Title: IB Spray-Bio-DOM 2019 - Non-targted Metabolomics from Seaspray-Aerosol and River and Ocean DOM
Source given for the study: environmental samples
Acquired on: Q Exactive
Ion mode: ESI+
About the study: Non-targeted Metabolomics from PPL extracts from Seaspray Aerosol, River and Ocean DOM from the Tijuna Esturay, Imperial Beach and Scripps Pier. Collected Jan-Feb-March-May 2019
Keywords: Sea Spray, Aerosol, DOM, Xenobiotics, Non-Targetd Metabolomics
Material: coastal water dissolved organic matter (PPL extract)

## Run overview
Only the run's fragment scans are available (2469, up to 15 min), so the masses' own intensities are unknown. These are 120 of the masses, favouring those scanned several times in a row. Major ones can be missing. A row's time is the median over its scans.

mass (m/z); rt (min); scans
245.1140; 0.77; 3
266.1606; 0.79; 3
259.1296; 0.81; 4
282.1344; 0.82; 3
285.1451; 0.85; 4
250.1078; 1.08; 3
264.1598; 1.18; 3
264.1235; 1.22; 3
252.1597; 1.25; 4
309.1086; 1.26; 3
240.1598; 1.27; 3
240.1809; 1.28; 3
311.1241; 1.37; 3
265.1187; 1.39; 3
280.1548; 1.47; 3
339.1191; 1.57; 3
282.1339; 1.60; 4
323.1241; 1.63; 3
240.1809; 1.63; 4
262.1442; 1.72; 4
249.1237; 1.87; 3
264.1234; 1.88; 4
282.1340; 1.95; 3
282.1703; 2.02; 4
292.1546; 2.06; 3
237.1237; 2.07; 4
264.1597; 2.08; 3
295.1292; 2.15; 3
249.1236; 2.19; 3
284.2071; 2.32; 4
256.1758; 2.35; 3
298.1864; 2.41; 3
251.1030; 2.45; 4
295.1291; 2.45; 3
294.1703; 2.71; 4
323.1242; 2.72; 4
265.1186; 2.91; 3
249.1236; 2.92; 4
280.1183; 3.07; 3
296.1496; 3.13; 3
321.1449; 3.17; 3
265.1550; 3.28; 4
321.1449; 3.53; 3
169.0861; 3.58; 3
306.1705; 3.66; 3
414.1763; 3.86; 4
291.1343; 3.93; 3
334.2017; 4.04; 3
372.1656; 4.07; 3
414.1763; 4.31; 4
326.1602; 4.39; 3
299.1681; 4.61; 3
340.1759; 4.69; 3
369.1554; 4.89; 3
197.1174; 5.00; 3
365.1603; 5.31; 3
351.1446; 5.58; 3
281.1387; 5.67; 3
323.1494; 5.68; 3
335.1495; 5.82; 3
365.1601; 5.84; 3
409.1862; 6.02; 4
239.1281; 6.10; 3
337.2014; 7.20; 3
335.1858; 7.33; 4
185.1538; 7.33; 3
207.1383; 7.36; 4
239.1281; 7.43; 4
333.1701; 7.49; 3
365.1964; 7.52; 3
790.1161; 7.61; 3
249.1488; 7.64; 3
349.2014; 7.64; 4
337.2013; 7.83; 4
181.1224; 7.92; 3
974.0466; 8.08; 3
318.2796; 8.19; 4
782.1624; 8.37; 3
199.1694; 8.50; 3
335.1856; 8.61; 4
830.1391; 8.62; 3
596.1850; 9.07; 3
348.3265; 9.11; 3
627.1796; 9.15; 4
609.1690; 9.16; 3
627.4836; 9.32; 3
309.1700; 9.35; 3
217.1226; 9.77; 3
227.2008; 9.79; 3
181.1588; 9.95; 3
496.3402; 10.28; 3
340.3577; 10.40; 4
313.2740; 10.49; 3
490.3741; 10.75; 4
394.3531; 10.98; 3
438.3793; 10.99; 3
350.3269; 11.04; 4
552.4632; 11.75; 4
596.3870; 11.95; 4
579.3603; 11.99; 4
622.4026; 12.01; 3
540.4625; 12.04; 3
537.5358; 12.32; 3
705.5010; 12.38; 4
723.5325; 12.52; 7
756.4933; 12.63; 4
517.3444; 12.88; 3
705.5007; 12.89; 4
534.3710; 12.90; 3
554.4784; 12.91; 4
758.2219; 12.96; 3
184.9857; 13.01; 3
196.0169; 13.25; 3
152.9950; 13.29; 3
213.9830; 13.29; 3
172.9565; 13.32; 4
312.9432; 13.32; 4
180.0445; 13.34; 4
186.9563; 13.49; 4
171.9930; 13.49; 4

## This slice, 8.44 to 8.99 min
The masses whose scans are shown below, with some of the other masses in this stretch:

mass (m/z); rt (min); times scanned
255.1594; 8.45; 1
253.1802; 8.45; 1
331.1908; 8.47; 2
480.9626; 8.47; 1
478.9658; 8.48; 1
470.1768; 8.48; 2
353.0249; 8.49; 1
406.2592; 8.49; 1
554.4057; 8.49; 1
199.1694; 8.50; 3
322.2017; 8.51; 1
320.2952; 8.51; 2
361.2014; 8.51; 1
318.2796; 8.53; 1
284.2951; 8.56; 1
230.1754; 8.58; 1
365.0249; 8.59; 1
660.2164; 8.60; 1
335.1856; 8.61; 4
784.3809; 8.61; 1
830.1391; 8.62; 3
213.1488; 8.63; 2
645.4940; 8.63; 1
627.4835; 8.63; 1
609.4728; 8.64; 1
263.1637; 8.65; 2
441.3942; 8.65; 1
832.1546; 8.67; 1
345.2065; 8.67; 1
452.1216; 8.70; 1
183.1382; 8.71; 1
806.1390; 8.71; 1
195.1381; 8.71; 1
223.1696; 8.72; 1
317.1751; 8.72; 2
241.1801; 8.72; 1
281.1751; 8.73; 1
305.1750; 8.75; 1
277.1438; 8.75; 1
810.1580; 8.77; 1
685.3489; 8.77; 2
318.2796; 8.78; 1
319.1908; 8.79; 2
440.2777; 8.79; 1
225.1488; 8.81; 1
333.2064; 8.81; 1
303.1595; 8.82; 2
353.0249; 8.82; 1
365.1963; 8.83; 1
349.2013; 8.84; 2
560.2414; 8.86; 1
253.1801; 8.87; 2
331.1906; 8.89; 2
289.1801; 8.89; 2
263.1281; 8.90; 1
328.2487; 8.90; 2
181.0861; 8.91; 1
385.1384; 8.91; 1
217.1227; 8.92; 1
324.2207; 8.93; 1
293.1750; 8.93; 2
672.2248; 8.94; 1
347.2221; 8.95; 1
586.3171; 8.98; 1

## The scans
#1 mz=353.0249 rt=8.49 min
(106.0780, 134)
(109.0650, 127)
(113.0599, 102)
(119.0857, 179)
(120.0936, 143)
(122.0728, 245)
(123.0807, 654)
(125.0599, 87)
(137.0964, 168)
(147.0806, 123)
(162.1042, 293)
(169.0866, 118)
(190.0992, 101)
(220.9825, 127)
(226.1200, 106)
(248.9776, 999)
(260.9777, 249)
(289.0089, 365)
Losses from the precursor: CH2O2 + H2O to 289.0089, C5H8O4 to 220.9825. Low-mass fragments fit 137.0964 C9H13O+, 125.0599 C7H9O2+, 123.0807 C8H11O+, 119.0857 C9H11+, 113.0599 C6H9O2+, 109.0650 C7H9O+. Candidate ion formulas, none certain: C16H14ClO5S+, score 0.17; C17H14KO4S+, score 0.08.

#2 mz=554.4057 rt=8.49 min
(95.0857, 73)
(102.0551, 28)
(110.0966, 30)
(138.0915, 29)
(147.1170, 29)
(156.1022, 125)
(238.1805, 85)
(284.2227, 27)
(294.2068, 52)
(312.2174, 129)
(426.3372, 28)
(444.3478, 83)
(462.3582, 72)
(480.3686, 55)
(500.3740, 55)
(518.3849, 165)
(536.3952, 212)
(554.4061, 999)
Composition C31H56NO7+; not identified further. (p = 0.91).
Assigned peaks:
- m/z 554.4061 C31H56NO7+ precursor
- m/z 536.3952 C31H54NO6+ (loss of H2O)
- m/z 518.3849 C31H52NO5+ (loss of 2 H2O)
- m/z 500.3740 C31H50NO4+ (loss of 3 H2O)
- m/z 480.3686 C28H50NO5+ (loss of C3H6O2)
- m/z 462.3582 C28H48NO4+ (loss of C3H8O3)
- m/z 444.3478 C28H46NO3+
- m/z 426.3372 C28H44NO2+
- m/z 312.2174 C17H30NO4+
- m/z 294.2068 C17H28NO3+
- m/z 284.2227 C16H30NO3+
- m/z 238.1805 C14H24NO2+
- m/z 156.1022 C8H14NO2+
- m/z 147.1170 C11H15+
- m/z 138.0915 C8H12NO+
- m/z 110.0966 C7H12N+
- m/z 102.0551 C4H8NO2+
- m/z 95.0857 C7H11+

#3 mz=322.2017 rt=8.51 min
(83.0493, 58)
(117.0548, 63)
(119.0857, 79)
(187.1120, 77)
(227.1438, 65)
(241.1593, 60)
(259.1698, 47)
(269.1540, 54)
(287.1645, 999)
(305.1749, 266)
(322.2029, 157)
Likely formula C18H24O4 ([M+NH4]+, ion C18H28NO4+). (p = 0.98).
Structure candidates for C18H24O4 [M+NH4]+, most likely first:
- CC1=CC(=O)C(C)(CCC(=O)O)C2C3CC4CC12CC4(C)O3 (0.14)
- CC(C=CC1(O)C(C)=C(C2CC2)C(=O)CC1(C)C)=CC(=O)O (0.13)
- C=CCC1=C(C)C(O)(C=CC(C)=CC(=O)O)C(C)(C)CC1=O (0.06)
- CC12CCC34CC3(CC(=O)O)C(=O)CCC4C1(C)CCC2=O (0.06)
- not listed (0.61)
Assigned peaks:
- m/z 322.2029 C18H28NO4+ precursor
- m/z 305.1749 C18H25O4+ (loss of NH3)
- m/z 287.1645 C18H23O3+ (loss of H2O + NH3)
- m/z 269.1540 C18H21O2+ (loss of 2 H2O + NH3)
- m/z 259.1698 C17H23O2+ (loss of CH5NO2)
- m/z 241.1593 C17H21O+
- m/z 227.1438 C16H19O+
- m/z 187.1120 C13H15O+ (loss of C5H13NO3)
- m/z 119.0857 C9H11+
- m/z 117.0548 C5H9O3+
- m/z 83.0493 C5H7O+

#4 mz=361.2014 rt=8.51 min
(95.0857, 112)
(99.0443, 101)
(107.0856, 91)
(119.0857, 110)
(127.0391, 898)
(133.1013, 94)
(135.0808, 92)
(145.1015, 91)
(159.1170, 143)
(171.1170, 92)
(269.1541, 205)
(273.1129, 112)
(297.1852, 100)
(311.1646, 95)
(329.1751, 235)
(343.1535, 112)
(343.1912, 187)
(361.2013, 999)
Likely formula C21H28O5 ([M+H]+, ion C21H29O5+). (p = 0.75).
Assigned peaks:
- m/z 361.2013 C21H29O5+ precursor
- m/z 343.1912 C21H27O4+ (loss of H2O)
- m/z 329.1751 C20H25O4+ (loss of CH4O)
- m/z 311.1646 C20H23O3+
- m/z 297.1852 C20H25O2+ (loss of CH2O2 + H2O)
- m/z 273.1129 C16H17O4+ (loss of C5H12O)
- m/z 269.1541 C18H21O2+ (loss of C3H8O3)
- m/z 171.1170 C13H15+ (loss of C8H14O5)
- m/z 159.1170 C12H15+
- m/z 145.1015 C11H13+
- m/z 135.0808 C9H11O+
- m/z 133.1013 C10H13+
- m/z 127.0391 C6H7O3+
- m/z 119.0857 C9H11+
- m/z 107.0856 C8H11+
- m/z 99.0443 C5H7O2+
- m/z 95.0857 C7H11+

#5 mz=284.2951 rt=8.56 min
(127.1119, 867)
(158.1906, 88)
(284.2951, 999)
Composition C18H38NO+; not identified further. (p = 0.99).
Assigned peaks:
- m/z 284.2951 C18H38NO+ precursor
- m/z 158.1906 C10H24N+ (loss of C8H14O)
- m/z 127.1119 C8H15O+ (loss of C10H23N)

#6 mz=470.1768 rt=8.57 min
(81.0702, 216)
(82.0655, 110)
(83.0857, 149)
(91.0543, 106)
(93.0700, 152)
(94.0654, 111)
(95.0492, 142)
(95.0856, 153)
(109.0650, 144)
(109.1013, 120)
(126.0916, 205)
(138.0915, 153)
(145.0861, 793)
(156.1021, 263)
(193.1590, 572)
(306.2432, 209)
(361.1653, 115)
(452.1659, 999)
Losses from the precursor: H2O to 452.1659. Candidate ion formulas, none certain: C20H28N3O10+, score 0.58; C23H33ClNO5S+, score 0.19. Top candidate: [M+H]+ of C20H27N3O10. Under C20H28N3O10+: fragments: 452.1659 C20H26N3O9+, 193.1590 C13H21O+, 156.1021 C8H14NO2+, 145.0861 C7H13O3+, 138.0915 C8H12NO+, 126.0916 C7H12NO+, 109.1013 C8H13+, 109.0650 C7H9O+, 95.0856 C7H11+, 95.0492 C6H7O+, 94.0654 C6H8N+, 93.0700 C7H9+, 91.0543 C7H7+, 83.0857 C6H11+, 82.0655 C5H8N+, 81.0702 C6H9+.

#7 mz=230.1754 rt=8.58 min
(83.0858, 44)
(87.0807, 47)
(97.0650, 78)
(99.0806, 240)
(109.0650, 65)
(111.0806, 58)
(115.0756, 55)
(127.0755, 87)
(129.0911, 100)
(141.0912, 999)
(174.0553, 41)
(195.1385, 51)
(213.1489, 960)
Likely formula C12H20O3 ([M+NH4]+, ion C12H24NO3+). (p = 0.94).
Assigned peaks:
- m/z 213.1489 C12H21O3+ (loss of NH3)
- m/z 195.1385 C12H19O2+ (loss of H2O + NH3)
- m/z 141.0912 C8H13O2+ (loss of C4H11NO)
- m/z 129.0911 C7H13O2+ (loss of C5H11NO)
- m/z 127.0755 C7H11O2+ (loss of C5H13NO)
- m/z 115.0756 C6H11O2+ (loss of C6H13NO)
- m/z 111.0806 C7H11O+ (loss of C5H13NO2)
- m/z 109.0650 C7H9O+
- m/z 99.0806 C6H11O+ (loss of C6H13NO2)
- m/z 97.0650 C6H9O+ (loss of C6H15NO2)
- m/z 87.0807 C5H11O+ (loss of C7H13NO2)
- m/z 83.0858 C6H11+ (loss of C6H13NO3)

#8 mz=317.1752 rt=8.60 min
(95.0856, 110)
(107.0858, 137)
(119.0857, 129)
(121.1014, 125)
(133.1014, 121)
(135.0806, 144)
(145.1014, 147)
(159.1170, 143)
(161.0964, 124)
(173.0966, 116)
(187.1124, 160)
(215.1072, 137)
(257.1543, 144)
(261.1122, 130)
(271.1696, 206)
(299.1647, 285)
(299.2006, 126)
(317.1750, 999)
Composition C19H25O4+; not identified further. (p = 1.00).
Assigned peaks:
- m/z 317.1750 C19H25O4+ precursor
- m/z 299.1647 C19H23O3+ (loss of H2O)
- m/z 271.1696 C18H23O2+ (loss of CH2O2)
- m/z 261.1122 C15H17O4+ (loss of C4H8)
- m/z 257.1543 C17H21O2+ (loss of C2H4O2)
- m/z 215.1072 C14H15O2+ (loss of C5H10O2)
- m/z 187.1124 C13H15O+ (loss of C6H10O3)
- m/z 173.0966 C12H13O+ (loss of C7H12O3)
- m/z 161.0964 C11H13O+ (loss of C8H12O3)
- m/z 159.1170 C12H15+ (loss of C7H10O4)
- m/z 145.1014 C11H13+ (loss of C8H12O4)
- m/z 135.0806 C9H11O+ (loss of C10H14O3)
- m/z 133.1014 C10H13+ (loss of C9H12O4)
- m/z 121.1014 C9H13+ (loss of C10H12O4)
- m/z 119.0857 C9H11+ (loss of C10H14O4)
- m/z 107.0858 C8H11+
- m/z 95.0856 C7H11+

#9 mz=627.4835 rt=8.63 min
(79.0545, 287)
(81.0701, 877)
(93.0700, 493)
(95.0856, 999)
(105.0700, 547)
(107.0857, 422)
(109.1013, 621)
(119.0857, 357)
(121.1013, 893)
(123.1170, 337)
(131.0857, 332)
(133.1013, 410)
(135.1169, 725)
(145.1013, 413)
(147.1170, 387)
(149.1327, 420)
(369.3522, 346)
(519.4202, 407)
Likely formula C36H66O8 ([M+H]+, ion C36H67O8+). (p = 0.84).
Assigned peaks:
- m/z 149.1327 C11H17+
- m/z 147.1170 C11H15+
- m/z 145.1013 C11H13+
- m/z 135.1169 C10H15+
- m/z 133.1013 C10H13+
- m/z 131.0857 C10H11+
- m/z 123.1170 C9H15+
- m/z 121.1013 C9H13+
- m/z 119.0857 C9H11+
- m/z 109.1013 C8H13+
- m/z 107.0857 C8H11+
- m/z 105.0700 C8H9+
- m/z 95.0856 C7H11+
- m/z 93.0700 C7H9+
- m/z 81.0701 C6H9+
- m/z 79.0545 C6H7+

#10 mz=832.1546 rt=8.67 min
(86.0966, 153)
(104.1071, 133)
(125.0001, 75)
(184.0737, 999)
Low-mass fragments fit 104.1071 C5H14NO+, 86.0966 C5H12N+.

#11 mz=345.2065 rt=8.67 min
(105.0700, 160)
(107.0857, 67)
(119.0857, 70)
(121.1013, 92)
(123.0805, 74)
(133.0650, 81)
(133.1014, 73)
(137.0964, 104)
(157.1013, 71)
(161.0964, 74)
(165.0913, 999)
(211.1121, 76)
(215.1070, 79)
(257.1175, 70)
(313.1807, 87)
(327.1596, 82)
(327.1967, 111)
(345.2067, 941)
Composition C21H29O4+; not identified further. (p = 1.00).
Assigned peaks:
- m/z 345.2067 C21H29O4+ precursor
- m/z 327.1967 C21H27O3+ (loss of H2O)
- m/z 313.1807 C20H25O3+ (loss of CH4O)
- m/z 257.1175 C16H17O3+ (loss of C5H12O)
- m/z 215.1070 C14H15O2+ (loss of C7H14O2)
- m/z 211.1121 C15H15O+ (loss of C6H14O3)
- m/z 165.0913 C10H13O2+ (loss of C11H16O2)
- m/z 161.0964 C11H13O+ (loss of C10H16O3)
- m/z 157.1013 C12H13+ (loss of C9H16O4)
- m/z 137.0964 C9H13O+
- m/z 133.1014 C10H13+
- m/z 133.0650 C9H9O+
- m/z 123.0805 C8H11O+
- m/z 121.1013 C9H13+
- m/z 119.0857 C9H11+
- m/z 107.0857 C8H11+
- m/z 105.0700 C8H9+

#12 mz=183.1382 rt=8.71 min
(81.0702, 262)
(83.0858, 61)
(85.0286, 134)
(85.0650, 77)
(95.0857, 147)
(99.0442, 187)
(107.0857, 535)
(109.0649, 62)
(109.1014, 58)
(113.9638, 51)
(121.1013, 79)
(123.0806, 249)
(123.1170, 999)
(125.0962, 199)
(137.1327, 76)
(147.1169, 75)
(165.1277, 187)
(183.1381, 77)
Likely formula C11H18O2 ([M+H]+, ion C11H19O2+). (p = 0.93).
Assigned peaks:
- m/z 183.1381 C11H19O2+ precursor
- m/z 165.1277 C11H17O+ (loss of H2O)
- m/z 147.1169 C11H15+ (loss of 2 H2O)
- m/z 137.1327 C10H17+ (loss of CH2O2)
- m/z 125.0962 C8H13O+ (loss of C3H6O)
- m/z 123.1170 C9H15+ (loss of C2H4O2)
- m/z 123.0806 C8H11O+ (loss of C3H8O)
- m/z 121.1013 C9H13+ (loss of C2H6O2)
- m/z 109.1014 C8H13+ (loss of C3H6O2)
- m/z 109.0649 C7H9O+ (loss of C4H10O)
- m/z 107.0857 C8H11+ (loss of C3H8O2)
- m/z 99.0442 C5H7O2+ (loss of C6H12)
- m/z 95.0857 C7H11+ (loss of C4H8O2)
- m/z 85.0650 C5H9O+ (loss of C6H10O)
- m/z 85.0286 C4H5O2+ (loss of C7H14)
- m/z 83.0858 C6H11+ (loss of C5H8O2)
- m/z 81.0702 C6H9+ (loss of C5H10O2)

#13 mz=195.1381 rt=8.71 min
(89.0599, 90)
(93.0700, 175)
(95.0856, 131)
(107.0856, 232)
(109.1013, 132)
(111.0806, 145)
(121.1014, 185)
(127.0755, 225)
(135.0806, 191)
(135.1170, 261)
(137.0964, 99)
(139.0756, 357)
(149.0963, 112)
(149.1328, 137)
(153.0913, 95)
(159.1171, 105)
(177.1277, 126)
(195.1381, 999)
Composition C12H19O2+; not identified further. (p = 1.00).
Assigned peaks:
- m/z 195.1381 C12H19O2+ precursor
- m/z 177.1277 C12H17O+ (loss of H2O)
- m/z 159.1171 C12H15+ (loss of 2 H2O)
- m/z 153.0913 C9H13O2+ (loss of C3H6)
- m/z 149.1328 C11H17+ (loss of CH2O2)
- m/z 149.0963 C10H13O+ (loss of C2H6O)
- m/z 139.0756 C8H11O2+ (loss of C4H8)
- m/z 137.0964 C9H13O+ (loss of C3H6O)
- m/z 135.1170 C10H15+ (loss of C2H4O2)
- m/z 135.0806 C9H11O+ (loss of C3H8O)
- m/z 127.0755 C7H11O2+ (loss of C5H8)
- m/z 121.1014 C9H13+ (loss of C3H6O2)
- m/z 111.0806 C7H11O+ (loss of C5H8O)
- m/z 109.1013 C8H13+ (loss of C4H6O2)
- m/z 107.0856 C8H11+ (loss of C4H8O2)
- m/z 95.0856 C7H11+ (loss of C5H8O2)
- m/z 93.0700 C7H9+ (loss of C5H10O2)

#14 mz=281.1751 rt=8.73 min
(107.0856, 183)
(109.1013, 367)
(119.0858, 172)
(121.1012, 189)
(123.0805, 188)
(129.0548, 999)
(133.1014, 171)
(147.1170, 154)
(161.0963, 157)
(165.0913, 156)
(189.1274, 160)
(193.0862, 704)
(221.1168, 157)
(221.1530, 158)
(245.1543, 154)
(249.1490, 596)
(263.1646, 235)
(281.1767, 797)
Composition C16H25O4+; not identified further. (p = 1.00).
Assigned peaks:
- m/z 281.1767 C16H25O4+ precursor
- m/z 263.1646 C16H23O3+ (loss of H2O)
- m/z 249.1490 C15H21O3+ (loss of CH4O)
- m/z 245.1543 C16H21O2+ (loss of 2 H2O)
- m/z 221.1530 C14H21O2+ (loss of C2H4O2)
- m/z 221.1168 C13H17O3+ (loss of C3H8O)
- m/z 193.0862 C11H13O3+ (loss of C5H12O)
- m/z 189.1274 C13H17O+ (loss of C3H8O3)
- m/z 165.0913 C10H13O2+ (loss of C6H12O2)
- m/z 161.0963 C11H13O+ (loss of C5H12O3)
- m/z 147.1170 C11H15+ (loss of C5H10O4)
- m/z 133.1014 C10H13+ (loss of C6H12O4)
- m/z 129.0548 C6H9O3+ (loss of C10H16O)
- m/z 123.0805 C8H11O+ (loss of C8H14O3)
- m/z 121.1012 C9H13+ (loss of C7H12O4)
- m/z 119.0858 C9H11+ (loss of C7H14O4)
- m/z 109.1013 C8H13+ (loss of C8H12O4)
- m/z 107.0856 C8H11+ (loss of C8H14O4)

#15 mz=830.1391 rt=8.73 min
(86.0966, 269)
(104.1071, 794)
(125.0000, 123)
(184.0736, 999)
Low-mass fragments fit 104.1071 C5H14NO+, 86.0966 C5H12N+. Possible markers: 104.1071 (choline).

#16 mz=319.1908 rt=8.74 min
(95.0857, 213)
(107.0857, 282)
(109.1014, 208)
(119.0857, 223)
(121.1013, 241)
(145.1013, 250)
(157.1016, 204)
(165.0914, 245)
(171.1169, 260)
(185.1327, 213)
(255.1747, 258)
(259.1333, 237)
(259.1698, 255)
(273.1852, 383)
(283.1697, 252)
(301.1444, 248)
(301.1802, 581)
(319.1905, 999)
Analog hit: parthenolide | C=C1C(=O)OC2C1CCC(C)=CCCC1(C)OC21 | [M+H]+ | delta +70.0419 | +C4H6O. That gives C19H26O4 ([M+H]+). The formula is firmer than the structure.
Assigned peaks:
- m/z 319.1905 C19H27O4+ precursor
- m/z 301.1802 C19H25O3+ (loss of H2O)
- m/z 283.1697 C19H23O2+ (loss of 2 H2O)
- m/z 273.1852 C18H25O2+ (loss of CH2O2)
- m/z 259.1698 C17H23O2+ (loss of C2H4O2)
- m/z 259.1333 C16H19O3+ (loss of C3H8O)
- m/z 255.1747 C18H23O+ (loss of CH2O2 + H2O)
- m/z 185.1327 C14H17+ (loss of C5H10O4)
- m/z 171.1169 C13H15+ (loss of C6H12O4)
- m/z 157.1016 C12H13+ (loss of C7H14O4)
- m/z 145.1013 C11H13+ (loss of C8H14O4)
- m/z 121.1013 C9H13+ (loss of C10H14O4)
- m/z 119.0857 C9H11+
- m/z 109.1014 C8H13+
- m/z 107.0857 C8H11+
- m/z 95.0857 C7H11+

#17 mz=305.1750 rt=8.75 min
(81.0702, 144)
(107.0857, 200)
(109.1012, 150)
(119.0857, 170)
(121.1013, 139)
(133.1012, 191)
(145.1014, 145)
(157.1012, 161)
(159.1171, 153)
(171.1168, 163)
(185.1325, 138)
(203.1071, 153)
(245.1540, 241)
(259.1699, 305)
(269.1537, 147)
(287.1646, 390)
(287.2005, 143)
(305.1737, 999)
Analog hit: parthenolide | C=C1C(=O)OC2C1CCC(C)=CCCC1(C)OC21 | [M+H]+ | delta +56.0262 | +C3H4O. Ion C18H25O4+, neutral C18H24O4. The scaffold is a hypothesis.
Assigned peaks:
- m/z 305.1737 C18H25O4+ precursor
- m/z 287.1646 C18H23O3+ (loss of H2O)
- m/z 269.1537 C18H21O2+ (loss of 2 H2O)
- m/z 259.1699 C17H23O2+ (loss of CH2O2)
- m/z 245.1540 C16H21O2+ (loss of C2H4O2)
- m/z 203.1071 C13H15O2+ (loss of C5H10O2)
- m/z 185.1325 C14H17+ (loss of C4H8O4)
- m/z 171.1168 C13H15+ (loss of C5H10O4)
- m/z 159.1171 C12H15+ (loss of C6H10O4)
- m/z 157.1012 C12H13+ (loss of C6H12O4)
- m/z 145.1014 C11H13+ (loss of C7H12O4)
- m/z 133.1012 C10H13+ (loss of C8H12O4)
- m/z 121.1013 C9H13+ (loss of C9H12O4)
- m/z 119.0857 C9H11+ (loss of C9H14O4)
- m/z 109.1012 C8H13+ (loss of C10H12O4)
- m/z 107.0857 C8H11+ (loss of C10H14O4)
- m/z 81.0702 C6H9+

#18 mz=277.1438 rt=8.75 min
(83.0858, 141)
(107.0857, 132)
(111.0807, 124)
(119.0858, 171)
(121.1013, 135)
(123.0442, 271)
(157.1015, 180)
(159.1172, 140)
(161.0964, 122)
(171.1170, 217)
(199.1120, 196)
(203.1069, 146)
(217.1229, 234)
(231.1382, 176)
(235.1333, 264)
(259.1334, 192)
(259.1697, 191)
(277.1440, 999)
Composition C16H21O4+; not identified further. (p = 0.99).
Assigned peaks:
- m/z 277.1440 C16H21O4+ precursor
- m/z 259.1334 C16H19O3+ (loss of H2O)
- m/z 235.1333 C14H19O3+ (loss of C2H2O)
- m/z 231.1382 C15H19O2+ (loss of CH2O2)
- m/z 217.1229 C14H17O2+ (loss of C2H4O2)
- m/z 203.1069 C13H15O2+ (loss of C3H6O2)
- m/z 199.1120 C14H15O+ (loss of C2H6O3)
- m/z 171.1170 C13H15+ (loss of C3H6O4)
- m/z 161.0964 C11H13O+ (loss of C5H8O3)
- m/z 159.1172 C12H15+ (loss of C4H6O4)
- m/z 157.1015 C12H13+ (loss of C4H8O4)
- m/z 123.0442 C7H7O2+ (loss of C9H14O2)
- m/z 121.1013 C9H13+ (loss of C7H8O4)
- m/z 119.0858 C9H11+ (loss of C7H10O4)
- m/z 111.0807 C7H11O+ (loss of C9H10O3)
- m/z 107.0857 C8H11+ (loss of C8H10O4)
- m/z 83.0858 C6H11+ (loss of C10H10O4)

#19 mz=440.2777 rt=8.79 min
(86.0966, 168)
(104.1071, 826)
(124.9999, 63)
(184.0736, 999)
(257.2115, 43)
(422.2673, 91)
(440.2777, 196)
LPC 12:0, C20H42NO7P, [M+H]+; lysophosphatidylcholine by its class-specific fragments. The spectrum gives chain length, not branching or attachment site.
Assigned peaks:
- m/z 440.2777 C20H43NO7P+ precursor
- m/z 422.2673 C20H41NO6P+ (loss of H2O)
- m/z 257.2115 C15H29O3+ (loss of C5H14NO4P)
- m/z 184.0736 C5H15NO4P+
- m/z 124.9999 C2H6O4P+
- m/z 104.1071 C5H14NO+
- m/z 86.0966 C5H12N+

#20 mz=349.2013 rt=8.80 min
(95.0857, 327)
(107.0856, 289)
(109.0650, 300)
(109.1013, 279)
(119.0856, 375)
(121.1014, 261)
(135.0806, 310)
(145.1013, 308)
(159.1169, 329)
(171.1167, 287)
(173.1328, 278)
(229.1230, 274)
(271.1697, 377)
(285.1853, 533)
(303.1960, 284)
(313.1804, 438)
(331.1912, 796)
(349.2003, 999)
Likely formula C20H28O5 ([M+H]+, ion C20H29O5+). (p = 0.89).
Assigned peaks:
- m/z 349.2003 C20H29O5+ precursor
- m/z 331.1912 C20H27O4+ (loss of H2O)
- m/z 313.1804 C20H25O3+ (loss of 2 H2O)
- m/z 303.1960 C19H27O3+ (loss of CH2O2)
- m/z 285.1853 C19H25O2+ (loss of CH2O2 + H2O)
- m/z 271.1697 C18H23O2+ (loss of C2H6O3)
- m/z 229.1230 C15H17O2+ (loss of C5H12O3)
- m/z 173.1328 C13H17+ (loss of C7H12O5)
- m/z 171.1167 C13H15+ (loss of C7H14O5)
- m/z 159.1169 C12H15+ (loss of C8H14O5)
- m/z 145.1013 C11H13+
- m/z 135.0806 C9H11O+
- m/z 121.1014 C9H13+
- m/z 119.0856 C9H11+
- m/z 109.1013 C8H13+
- m/z 109.0650 C7H9O+
- m/z 107.0856 C8H11+
- m/z 95.0857 C7H11+

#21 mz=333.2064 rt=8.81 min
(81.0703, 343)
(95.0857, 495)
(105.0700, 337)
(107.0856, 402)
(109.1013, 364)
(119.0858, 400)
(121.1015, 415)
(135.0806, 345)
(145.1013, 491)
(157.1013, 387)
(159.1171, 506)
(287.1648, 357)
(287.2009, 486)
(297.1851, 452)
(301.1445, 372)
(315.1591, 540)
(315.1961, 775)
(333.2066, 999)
Composition C20H29O4+; not identified further. (p = 1.00).
Assigned peaks:
- m/z 333.2066 C20H29O4+ precursor
- m/z 315.1961 C20H27O3+ (loss of H2O)
- m/z 297.1851 C20H25O2+ (loss of 2 H2O)
- m/z 287.2009 C19H27O2+ (loss of CH2O2)
- m/z 287.1648 C18H23O3+ (loss of C2H6O)
- m/z 159.1171 C12H15+ (loss of C8H14O4)
- m/z 157.1013 C12H13+ (loss of C8H16O4)
- m/z 145.1013 C11H13+ (loss of C9H16O4)
- m/z 135.0806 C9H11O+ (loss of C11H18O3)
- m/z 121.1015 C9H13+
- m/z 119.0858 C9H11+
- m/z 109.1013 C8H13+
- m/z 107.0856 C8H11+
- m/z 105.0700 C8H9+
- m/z 95.0857 C7H11+
- m/z 81.0703 C6H9+

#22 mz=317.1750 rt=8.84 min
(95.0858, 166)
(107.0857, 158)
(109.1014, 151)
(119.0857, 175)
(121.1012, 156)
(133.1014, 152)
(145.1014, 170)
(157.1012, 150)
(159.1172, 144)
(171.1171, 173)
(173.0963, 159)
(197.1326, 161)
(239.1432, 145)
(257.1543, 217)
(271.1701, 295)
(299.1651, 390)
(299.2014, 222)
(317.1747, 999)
Likely formula C19H24O4 ([M+H]+, ion C19H25O4+). (p = 0.74).
Assigned peaks:
- m/z 317.1747 C19H25O4+ precursor
- m/z 299.1651 C19H23O3+ (loss of H2O)
- m/z 271.1701 C18H23O2+ (loss of CH2O2)
- m/z 257.1543 C17H21O2+ (loss of C2H4O2)
- m/z 239.1432 C17H19O+ (loss of C2H6O3)
- m/z 197.1326 C15H17+ (loss of C4H8O4)
- m/z 173.0963 C12H13O+ (loss of C7H12O3)
- m/z 171.1171 C13H15+ (loss of C6H10O4)
- m/z 159.1172 C12H15+ (loss of C7H10O4)
- m/z 157.1012 C12H13+ (loss of C7H12O4)
- m/z 145.1014 C11H13+ (loss of C8H12O4)
- m/z 133.1014 C10H13+ (loss of C9H12O4)
- m/z 121.1012 C9H13+ (loss of C10H12O4)
- m/z 119.0857 C9H11+ (loss of C10H14O4)
- m/z 109.1014 C8H13+
- m/z 107.0857 C8H11+
- m/z 95.0858 C7H11+

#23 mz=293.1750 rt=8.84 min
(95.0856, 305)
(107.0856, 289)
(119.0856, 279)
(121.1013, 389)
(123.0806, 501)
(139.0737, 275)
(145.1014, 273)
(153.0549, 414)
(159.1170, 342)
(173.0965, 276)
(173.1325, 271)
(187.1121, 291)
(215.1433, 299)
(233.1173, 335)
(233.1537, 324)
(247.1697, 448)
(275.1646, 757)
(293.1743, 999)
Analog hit: parthenolide | C=C1C(=O)OC2C1CCC(C)=CCCC1(C)OC21 | [M+H]+ | delta +44.0262 | +C2H4O. That gives C17H24O4 ([M+H]+). Treat the relationship as a lead only.
Assigned peaks:
- m/z 293.1743 C17H25O4+ precursor
- m/z 275.1646 C17H23O3+ (loss of H2O)
- m/z 247.1697 C16H23O2+ (loss of CH2O2)
- m/z 233.1537 C15H21O2+ (loss of C2H4O2)
- m/z 233.1173 C14H17O3+ (loss of C3H8O)
- m/z 215.1433 C15H19O+ (loss of C2H6O3)
- m/z 187.1121 C13H15O+ (loss of C4H10O3)
- m/z 173.0965 C12H13O+ (loss of C5H12O3)
- m/z 159.1170 C12H15+ (loss of C5H10O4)
- m/z 145.1014 C11H13+ (loss of C6H12O4)
- m/z 123.0806 C8H11O+ (loss of C9H14O3)
- m/z 121.1013 C9H13+ (loss of C8H12O4)
- m/z 119.0856 C9H11+ (loss of C8H14O4)
- m/z 107.0856 C8H11+ (loss of C9H14O4)
- m/z 95.0856 C7H11+ (loss of C10H14O4)

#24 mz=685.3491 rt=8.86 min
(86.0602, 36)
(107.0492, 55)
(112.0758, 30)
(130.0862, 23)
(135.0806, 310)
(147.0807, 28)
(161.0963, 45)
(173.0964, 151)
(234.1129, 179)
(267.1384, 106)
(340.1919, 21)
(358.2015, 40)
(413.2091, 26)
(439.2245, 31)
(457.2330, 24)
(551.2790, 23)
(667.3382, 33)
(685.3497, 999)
Likely formula C40H48N2O8 ([M+H]+, ion C40H49N2O8+). (p = 0.75).
Assigned peaks:
- m/z 685.3497 C40H49N2O8+ precursor
- m/z 667.3382 C40H47N2O7+ (loss of H2O)
- m/z 551.2790 C36H39O5+ (loss of C4H10N2O3)
- m/z 457.2330 C25H33N2O6+
- m/z 439.2245 C25H31N2O5+
- m/z 358.2015 C21H28NO4+
- m/z 340.1919 C21H26NO3+
- m/z 267.1384 C18H19O2+
- m/z 234.1129 C13H16NO3+
- m/z 173.0964 C12H13O+
- m/z 161.0963 C11H13O+
- m/z 147.0807 C10H11O+
- m/z 135.0806 C9H11O+
- m/z 130.0862 C6H12NO2+
- m/z 112.0758 C6H10NO+
- m/z 107.0492 C7H7O+
- m/z 86.0602 C4H8NO+

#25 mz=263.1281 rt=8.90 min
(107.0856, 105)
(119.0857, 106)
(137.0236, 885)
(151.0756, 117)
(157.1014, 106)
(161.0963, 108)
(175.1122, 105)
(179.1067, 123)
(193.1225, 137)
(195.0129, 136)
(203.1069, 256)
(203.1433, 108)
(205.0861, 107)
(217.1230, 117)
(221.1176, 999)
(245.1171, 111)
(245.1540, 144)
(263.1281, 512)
Composition C15H19O4+; not identified further. (p = 1.00).
Assigned peaks:
- m/z 263.1281 C15H19O4+ precursor
- m/z 245.1171 C15H17O3+ (loss of H2O)
- m/z 221.1176 C13H17O3+ (loss of C2H2O)
- m/z 217.1230 C14H17O2+ (loss of CH2O2)
- m/z 205.0861 C12H13O3+ (loss of C3H6O)
- m/z 203.1069 C13H15O2+ (loss of C2H4O2)
- m/z 193.1225 C12H17O2+ (loss of C3H2O2)
- m/z 179.1067 C11H15O2+ (loss of C4H4O2)
- m/z 175.1122 C12H15O+ (loss of C3H4O3)
- m/z 161.0963 C11H13O+ (loss of C4H6O3)
- m/z 157.1014 C12H13+ (loss of C3H6O4)
- m/z 151.0756 C9H11O2+ (loss of C6H8O2)
- m/z 137.0236 C7H5O3+ (loss of C8H14O)
- m/z 119.0857 C9H11+ (loss of C6H8O4)
- m/z 107.0856 C8H11+ (loss of C7H8O4)

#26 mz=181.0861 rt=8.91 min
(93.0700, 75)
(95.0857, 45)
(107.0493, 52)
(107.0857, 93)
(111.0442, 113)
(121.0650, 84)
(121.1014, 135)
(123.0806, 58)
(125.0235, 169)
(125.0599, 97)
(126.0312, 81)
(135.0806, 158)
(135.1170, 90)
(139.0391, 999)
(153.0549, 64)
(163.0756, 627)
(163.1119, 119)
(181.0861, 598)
Likely formula C10H12O3 ([M+H]+, ion C10H13O3+). (p = 0.87).
Assigned peaks:
- m/z 181.0861 C10H13O3+ precursor
- m/z 163.0756 C10H11O2+ (loss of H2O)
- m/z 153.0549 C8H9O3+ (loss of C2H4)
- m/z 139.0391 C7H7O3+ (loss of C3H6)
- m/z 135.0806 C9H11O+ (loss of CH2O2)
- m/z 125.0599 C7H9O2+ (loss of C3H4O)
- m/z 125.0235 C6H5O3+ (loss of C4H8)
- m/z 123.0806 C8H11O+ (loss of C2H2O2)
- m/z 121.0650 C8H9O+ (loss of C2H4O2)
- m/z 111.0442 C6H7O2+ (loss of C4H6O)
- m/z 107.0857 C8H11+ (loss of C2H2O3)
- m/z 107.0493 C7H7O+ (loss of C3H6O2)
- m/z 95.0857 C7H11+ (loss of C3H2O3)
- m/z 93.0700 C7H9+ (loss of C3H4O3)

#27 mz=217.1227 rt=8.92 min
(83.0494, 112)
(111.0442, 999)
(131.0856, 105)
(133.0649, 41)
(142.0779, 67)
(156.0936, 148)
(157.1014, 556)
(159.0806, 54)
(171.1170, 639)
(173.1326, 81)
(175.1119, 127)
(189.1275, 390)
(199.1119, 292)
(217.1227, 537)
Composition C14H17O2+; not identified further. (p = 1.00).
Assigned peaks:
- m/z 217.1227 C14H17O2+ precursor
- m/z 199.1119 C14H15O+ (loss of H2O)
- m/z 189.1275 C13H17O+ (loss of CO)
- m/z 175.1119 C12H15O+ (loss of C2H2O)
- m/z 173.1326 C13H17+ (loss of CO2)
- m/z 171.1170 C13H15+ (loss of CH2O2)
- m/z 159.0806 C11H11O+ (loss of C3H6O)
- m/z 157.1014 C12H13+ (loss of C2H4O2)
- m/z 156.0936 C12H12+•
- m/z 133.0649 C9H9O+ (loss of C5H8O)
- m/z 131.0856 C10H11+ (loss of C4H6O2)
- m/z 111.0442 C6H7O2+ (loss of C8H10)
- m/z 83.0494 C5H7O+ (loss of C9H10O)

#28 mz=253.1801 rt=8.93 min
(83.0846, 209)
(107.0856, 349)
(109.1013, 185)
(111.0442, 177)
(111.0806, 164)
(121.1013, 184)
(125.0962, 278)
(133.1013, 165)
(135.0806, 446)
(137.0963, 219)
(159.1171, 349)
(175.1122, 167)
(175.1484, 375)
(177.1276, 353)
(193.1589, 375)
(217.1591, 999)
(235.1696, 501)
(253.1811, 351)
Composition C15H25O3+; not identified further. (p = 1.00).
Assigned peaks:
- m/z 253.1811 C15H25O3+ precursor
- m/z 235.1696 C15H23O2+ (loss of H2O)
- m/z 217.1591 C15H21O+ (loss of 2 H2O)
- m/z 193.1589 C13H21O+ (loss of C2H4O2)
- m/z 177.1276 C12H17O+ (loss of C3H8O2)
- m/z 175.1484 C13H19+ (loss of C2H6O3)
- m/z 175.1122 C12H15O+
- m/z 159.1171 C12H15+
- m/z 137.0963 C9H13O+ (loss of C6H12O2)
- m/z 135.0806 C9H11O+ (loss of C6H14O2)
- m/z 133.1013 C10H13+ (loss of C5H12O3)
- m/z 125.0962 C8H13O+ (loss of C7H12O2)
- m/z 121.1013 C9H13+ (loss of C6H12O3)
- m/z 111.0806 C7H11O+ (loss of C8H14O2)
- m/z 111.0442 C6H7O2+ (loss of C9H18O)
- m/z 109.1013 C8H13+ (loss of C7H12O3)
- m/z 107.0856 C8H11+ (loss of C7H14O3)

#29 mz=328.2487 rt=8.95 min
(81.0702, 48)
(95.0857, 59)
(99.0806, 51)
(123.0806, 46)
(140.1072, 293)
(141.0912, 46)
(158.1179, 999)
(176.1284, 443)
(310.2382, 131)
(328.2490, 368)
[M+H]+ of C18H33NO4; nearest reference CC(C)CC1NC(=O)CCCCCCCC(C)OC(=O)CC1O, or a close isomer.
Assigned peaks:
- m/z 328.2490 C18H34NO4+ precursor
- m/z 310.2382 C18H32NO3+ (loss of H2O)
- m/z 176.1284 C8H18NO3+ (loss of C10H16O)
- m/z 158.1179 C8H16NO2+ (loss of C10H18O2)
- m/z 140.1072 C8H14NO+ (loss of C10H20O3)
- m/z 123.0806 C8H11O+

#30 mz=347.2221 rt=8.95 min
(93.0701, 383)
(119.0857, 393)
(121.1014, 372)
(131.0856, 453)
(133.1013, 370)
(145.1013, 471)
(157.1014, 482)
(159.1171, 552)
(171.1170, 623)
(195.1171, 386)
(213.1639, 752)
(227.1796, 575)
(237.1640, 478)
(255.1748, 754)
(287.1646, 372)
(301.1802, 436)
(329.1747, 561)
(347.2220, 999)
Composition C21H31O4+; not identified further. (p = 1.00).
Assigned peaks:
- m/z 347.2220 C21H31O4+ precursor
- m/z 301.1802 C19H25O3+ (loss of C2H6O)
- m/z 287.1646 C18H23O3+ (loss of C3H8O)
- m/z 255.1748 C18H23O+ (loss of C3H8O3)
- m/z 237.1640 C18H21+
- m/z 227.1796 C17H23+ (loss of C4H8O4)
- m/z 213.1639 C16H21+ (loss of C5H10O4)
- m/z 171.1170 C13H15+ (loss of C8H16O4)
- m/z 159.1171 C12H15+ (loss of C9H16O4)
- m/z 157.1014 C12H13+ (loss of C9H18O4)
- m/z 145.1013 C11H13+
- m/z 133.1013 C10H13+
- m/z 131.0856 C10H11+
- m/z 121.1014 C9H13+
- m/z 119.0857 C9H11+
- m/z 93.0701 C7H9+

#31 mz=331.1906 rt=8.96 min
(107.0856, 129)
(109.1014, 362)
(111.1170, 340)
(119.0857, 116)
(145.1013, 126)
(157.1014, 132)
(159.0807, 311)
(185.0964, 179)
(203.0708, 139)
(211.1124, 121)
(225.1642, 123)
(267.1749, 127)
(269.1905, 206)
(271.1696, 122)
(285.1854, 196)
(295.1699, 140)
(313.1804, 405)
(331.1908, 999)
Elutes with scan 20, and together they fit one molecule, C20H28O5, as [M+H]+ there and [M+H-H2O]+ here. That would make the ion C20H27O4+.
Assigned peaks:
- m/z 331.1908 C20H27O4+ precursor
- m/z 313.1804 C20H25O3+ (loss of H2O)
- m/z 295.1699 C20H23O2+ (loss of 2 H2O)
- m/z 285.1854 C19H25O2+ (loss of CH2O2)
- m/z 271.1696 C18H23O2+ (loss of C2H4O2)
- m/z 269.1905 C19H25O+ (loss of CH2O3)
- m/z 267.1749 C19H23O+ (loss of CH2O2 + H2O)
- m/z 225.1642 C17H21+ (loss of C3H6O4)
- m/z 211.1124 C15H15O+ (loss of C5H12O3)
- m/z 203.0708 C12H11O3+ (loss of C8H16O)
- m/z 185.0964 C13H13O+ (loss of C7H14O3)
- m/z 159.0807 C11H11O+ (loss of C9H16O3)
- m/z 157.1014 C12H13+ (loss of C8H14O4)
- m/z 145.1013 C11H13+ (loss of C9H14O4)
- m/z 119.0857 C9H11+
- m/z 111.1170 C8H15+
- m/z 109.1014 C8H13+
- m/z 107.0856 C8H11+

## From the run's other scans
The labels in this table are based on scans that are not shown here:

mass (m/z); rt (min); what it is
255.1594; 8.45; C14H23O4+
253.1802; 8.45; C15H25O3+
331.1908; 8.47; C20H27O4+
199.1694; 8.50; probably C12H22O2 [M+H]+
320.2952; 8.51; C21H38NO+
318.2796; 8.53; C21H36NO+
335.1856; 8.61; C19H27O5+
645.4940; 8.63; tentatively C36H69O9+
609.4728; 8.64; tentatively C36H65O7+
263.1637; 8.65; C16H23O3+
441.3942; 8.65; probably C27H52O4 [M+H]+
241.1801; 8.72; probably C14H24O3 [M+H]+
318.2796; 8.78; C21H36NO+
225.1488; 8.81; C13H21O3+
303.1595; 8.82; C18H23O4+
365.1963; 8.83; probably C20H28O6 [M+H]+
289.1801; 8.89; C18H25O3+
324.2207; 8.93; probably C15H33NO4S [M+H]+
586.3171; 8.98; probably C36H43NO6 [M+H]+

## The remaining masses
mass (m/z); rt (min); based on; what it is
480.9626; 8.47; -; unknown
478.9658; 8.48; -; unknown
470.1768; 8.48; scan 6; unknown
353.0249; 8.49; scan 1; unknown
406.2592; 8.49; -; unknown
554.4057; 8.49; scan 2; C31H56NO7+
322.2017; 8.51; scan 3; probably C18H24O4 [M+NH4]+
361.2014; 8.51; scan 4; probably C21H28O5 [M+H]+
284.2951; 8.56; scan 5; C18H38NO+
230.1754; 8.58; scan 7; probably C12H20O3 [M+NH4]+
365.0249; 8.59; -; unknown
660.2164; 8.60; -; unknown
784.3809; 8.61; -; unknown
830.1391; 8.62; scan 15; unknown
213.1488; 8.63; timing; probably [M+H]+ of the molecule that gives 230.1754 (C12H20O3)
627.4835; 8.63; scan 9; probably C36H66O8 [M+H]+
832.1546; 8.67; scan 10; unknown
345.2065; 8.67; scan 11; C21H29O4+
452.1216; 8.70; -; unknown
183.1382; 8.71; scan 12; probably C11H18O2 [M+H]+
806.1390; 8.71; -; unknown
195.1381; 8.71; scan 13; C12H19O2+
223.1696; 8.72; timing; probably [M+H-H2O]+ of the molecule that gives 241.1801 (C14H24O3)
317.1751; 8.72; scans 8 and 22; probably C19H24O4 [M+H]+
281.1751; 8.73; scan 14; C16H25O4+
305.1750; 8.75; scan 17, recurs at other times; probably C18H24O4 [M+H]+ (perhaps background, or a peak's tail)
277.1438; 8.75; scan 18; C16H21O4+
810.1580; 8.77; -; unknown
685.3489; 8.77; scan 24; probably C40H48N2O8 [M+H]+
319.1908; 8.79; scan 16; probably C19H26O4 [M+H]+
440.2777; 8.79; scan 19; LPC 12:0, C20H42NO7P [M+H]+
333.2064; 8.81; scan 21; C20H29O4+
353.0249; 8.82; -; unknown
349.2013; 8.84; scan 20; probably C20H28O5 [M+H]+
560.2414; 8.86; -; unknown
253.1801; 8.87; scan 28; C15H25O3+
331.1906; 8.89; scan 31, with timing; probably [M+H-H2O]+ of the molecule that gives 349.2013 (C20H28O5)
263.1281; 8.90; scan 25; C15H19O4+
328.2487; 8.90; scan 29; tentatively CC(C)CC1NC(=O)CCCCCCCC(C)OC(=O)CC1O or an isomer, C18H33NO4 [M+H]+
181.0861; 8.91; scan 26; probably C10H12O3 [M+H]+
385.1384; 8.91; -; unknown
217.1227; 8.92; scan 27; C14H17O2+
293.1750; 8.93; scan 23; probably C17H24O4 [M+H]+
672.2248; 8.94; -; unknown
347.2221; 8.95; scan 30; C21H31O4+

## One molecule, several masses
- At 8.58 min, 2 masses probably come from one molecule, C12H20O3: 230.1754 [M+NH4]+ and 213.1488 [M+H]+.
- At 8.72 min, 2 masses probably come from one molecule, C14H24O3: 241.1801 [M+H]+ and 223.1696 [M+H-H2O]+.
- At 8.84 min, 2 masses probably come from one molecule, C20H28O5: 349.2013 [M+H]+ and 331.1906 [M+H-H2O]+.